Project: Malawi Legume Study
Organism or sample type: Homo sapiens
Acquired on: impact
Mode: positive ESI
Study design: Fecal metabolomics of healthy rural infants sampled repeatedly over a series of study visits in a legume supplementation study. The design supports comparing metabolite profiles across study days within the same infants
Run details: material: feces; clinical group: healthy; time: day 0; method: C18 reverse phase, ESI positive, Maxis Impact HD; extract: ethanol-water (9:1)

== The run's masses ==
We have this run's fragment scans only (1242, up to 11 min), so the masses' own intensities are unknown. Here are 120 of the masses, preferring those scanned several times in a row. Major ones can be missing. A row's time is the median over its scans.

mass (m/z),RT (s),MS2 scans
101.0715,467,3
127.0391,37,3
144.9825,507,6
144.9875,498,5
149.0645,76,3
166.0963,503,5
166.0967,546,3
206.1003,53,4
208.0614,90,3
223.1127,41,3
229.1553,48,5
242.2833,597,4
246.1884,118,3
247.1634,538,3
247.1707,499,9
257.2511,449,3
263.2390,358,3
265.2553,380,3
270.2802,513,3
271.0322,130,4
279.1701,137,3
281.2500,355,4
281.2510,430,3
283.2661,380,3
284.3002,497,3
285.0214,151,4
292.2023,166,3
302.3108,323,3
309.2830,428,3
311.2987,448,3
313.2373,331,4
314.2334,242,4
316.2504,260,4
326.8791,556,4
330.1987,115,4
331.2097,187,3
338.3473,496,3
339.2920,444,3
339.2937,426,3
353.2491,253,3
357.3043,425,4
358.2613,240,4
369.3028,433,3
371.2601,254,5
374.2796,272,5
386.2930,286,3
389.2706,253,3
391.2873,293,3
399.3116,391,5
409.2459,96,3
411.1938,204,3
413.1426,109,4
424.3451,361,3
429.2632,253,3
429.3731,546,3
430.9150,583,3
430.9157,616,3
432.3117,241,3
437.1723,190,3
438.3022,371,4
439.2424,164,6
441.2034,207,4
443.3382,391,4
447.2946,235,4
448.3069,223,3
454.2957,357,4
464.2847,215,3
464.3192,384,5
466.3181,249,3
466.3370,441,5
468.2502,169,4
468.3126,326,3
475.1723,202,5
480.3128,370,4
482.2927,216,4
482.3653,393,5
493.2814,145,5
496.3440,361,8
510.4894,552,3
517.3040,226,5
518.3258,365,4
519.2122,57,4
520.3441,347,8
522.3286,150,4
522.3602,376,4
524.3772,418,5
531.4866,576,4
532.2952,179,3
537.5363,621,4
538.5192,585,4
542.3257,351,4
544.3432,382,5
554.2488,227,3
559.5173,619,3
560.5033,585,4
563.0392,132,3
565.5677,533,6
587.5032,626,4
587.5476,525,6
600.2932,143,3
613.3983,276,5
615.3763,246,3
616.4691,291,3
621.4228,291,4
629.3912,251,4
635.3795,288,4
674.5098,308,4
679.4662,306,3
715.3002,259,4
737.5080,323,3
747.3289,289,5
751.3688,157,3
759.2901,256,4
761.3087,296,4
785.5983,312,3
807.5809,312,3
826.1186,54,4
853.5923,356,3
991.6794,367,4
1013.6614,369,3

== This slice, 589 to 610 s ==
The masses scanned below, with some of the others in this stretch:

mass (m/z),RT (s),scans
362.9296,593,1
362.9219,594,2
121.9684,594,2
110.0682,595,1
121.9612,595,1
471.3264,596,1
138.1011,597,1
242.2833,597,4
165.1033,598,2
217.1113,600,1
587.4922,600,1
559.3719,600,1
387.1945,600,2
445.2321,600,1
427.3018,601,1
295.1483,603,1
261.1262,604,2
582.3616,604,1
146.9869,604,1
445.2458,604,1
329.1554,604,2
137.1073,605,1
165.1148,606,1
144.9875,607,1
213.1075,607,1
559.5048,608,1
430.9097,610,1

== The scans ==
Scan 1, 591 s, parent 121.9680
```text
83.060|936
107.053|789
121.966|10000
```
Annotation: Likely inorganic or metal-containing ion. A better scan would help confirm this.

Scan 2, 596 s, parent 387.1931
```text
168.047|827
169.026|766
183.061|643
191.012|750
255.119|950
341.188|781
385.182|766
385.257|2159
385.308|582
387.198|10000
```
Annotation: Not annotated.

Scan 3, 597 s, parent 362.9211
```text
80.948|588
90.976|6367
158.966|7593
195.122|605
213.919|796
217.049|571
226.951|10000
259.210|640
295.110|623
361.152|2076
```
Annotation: Likely inorganic or metal-containing ion.

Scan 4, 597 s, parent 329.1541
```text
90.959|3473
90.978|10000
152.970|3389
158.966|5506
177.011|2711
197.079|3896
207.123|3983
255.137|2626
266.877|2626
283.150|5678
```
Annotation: Unknown.

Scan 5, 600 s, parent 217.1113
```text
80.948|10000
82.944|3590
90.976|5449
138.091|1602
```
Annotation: Likely inorganic or metal-containing ion. A better scan would help confirm this.

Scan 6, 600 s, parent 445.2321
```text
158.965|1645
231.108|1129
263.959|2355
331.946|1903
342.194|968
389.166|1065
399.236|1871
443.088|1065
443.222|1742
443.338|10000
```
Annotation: Neutral losses: C4H8 to 389.166.

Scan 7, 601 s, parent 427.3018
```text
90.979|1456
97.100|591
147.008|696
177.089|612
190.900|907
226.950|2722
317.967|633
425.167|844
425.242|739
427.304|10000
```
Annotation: Low-mass fragments fit 97.100 C7H13+.

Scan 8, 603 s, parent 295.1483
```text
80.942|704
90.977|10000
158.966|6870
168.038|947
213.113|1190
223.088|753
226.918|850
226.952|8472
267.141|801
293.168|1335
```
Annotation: Likely inorganic or metal-containing ion.

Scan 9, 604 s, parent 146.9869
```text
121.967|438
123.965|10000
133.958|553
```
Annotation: Likely inorganic or metal-containing ion.

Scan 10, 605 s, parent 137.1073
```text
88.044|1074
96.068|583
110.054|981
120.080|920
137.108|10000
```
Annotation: Ion formula probably C8H13N2+.

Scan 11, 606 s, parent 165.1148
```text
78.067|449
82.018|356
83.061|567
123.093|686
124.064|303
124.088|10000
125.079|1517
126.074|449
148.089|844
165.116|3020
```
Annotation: Ion formula probably C8H13N4+. A better scan would help confirm this.
Peak assignments:
- 83.061 C4H7N2+ (loss of C4H6N2)
- 123.093 C7H11N2+ (loss of CH2N2)
- 124.088 C6H10N3+ (loss of C2H3N)

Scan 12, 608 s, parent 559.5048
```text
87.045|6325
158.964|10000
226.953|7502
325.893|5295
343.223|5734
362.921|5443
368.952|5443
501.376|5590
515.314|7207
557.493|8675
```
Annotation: Ion formula probably C35H68NaO3+. Another ion of the same compound would help confirm this.

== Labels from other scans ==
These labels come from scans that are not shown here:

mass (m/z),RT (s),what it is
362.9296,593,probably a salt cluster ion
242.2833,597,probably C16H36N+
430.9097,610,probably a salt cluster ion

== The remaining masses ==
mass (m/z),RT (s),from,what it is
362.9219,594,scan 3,probably an inorganic or metal-containing ion
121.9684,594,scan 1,probably an inorganic or metal-containing ion
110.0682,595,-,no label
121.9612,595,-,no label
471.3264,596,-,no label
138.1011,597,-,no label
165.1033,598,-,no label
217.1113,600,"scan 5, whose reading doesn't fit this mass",no label
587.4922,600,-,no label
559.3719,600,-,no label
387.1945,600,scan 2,no label
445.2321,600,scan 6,no label
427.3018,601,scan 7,no label
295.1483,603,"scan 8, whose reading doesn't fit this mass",no label
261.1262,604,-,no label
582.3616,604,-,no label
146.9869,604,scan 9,probably an inorganic or metal-containing ion
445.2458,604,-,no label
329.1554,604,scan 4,no label
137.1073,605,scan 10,tentatively C8H13N2+
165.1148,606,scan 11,tentatively C8H13N4+
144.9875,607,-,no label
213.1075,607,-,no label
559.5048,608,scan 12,tentatively C35H68NaO3+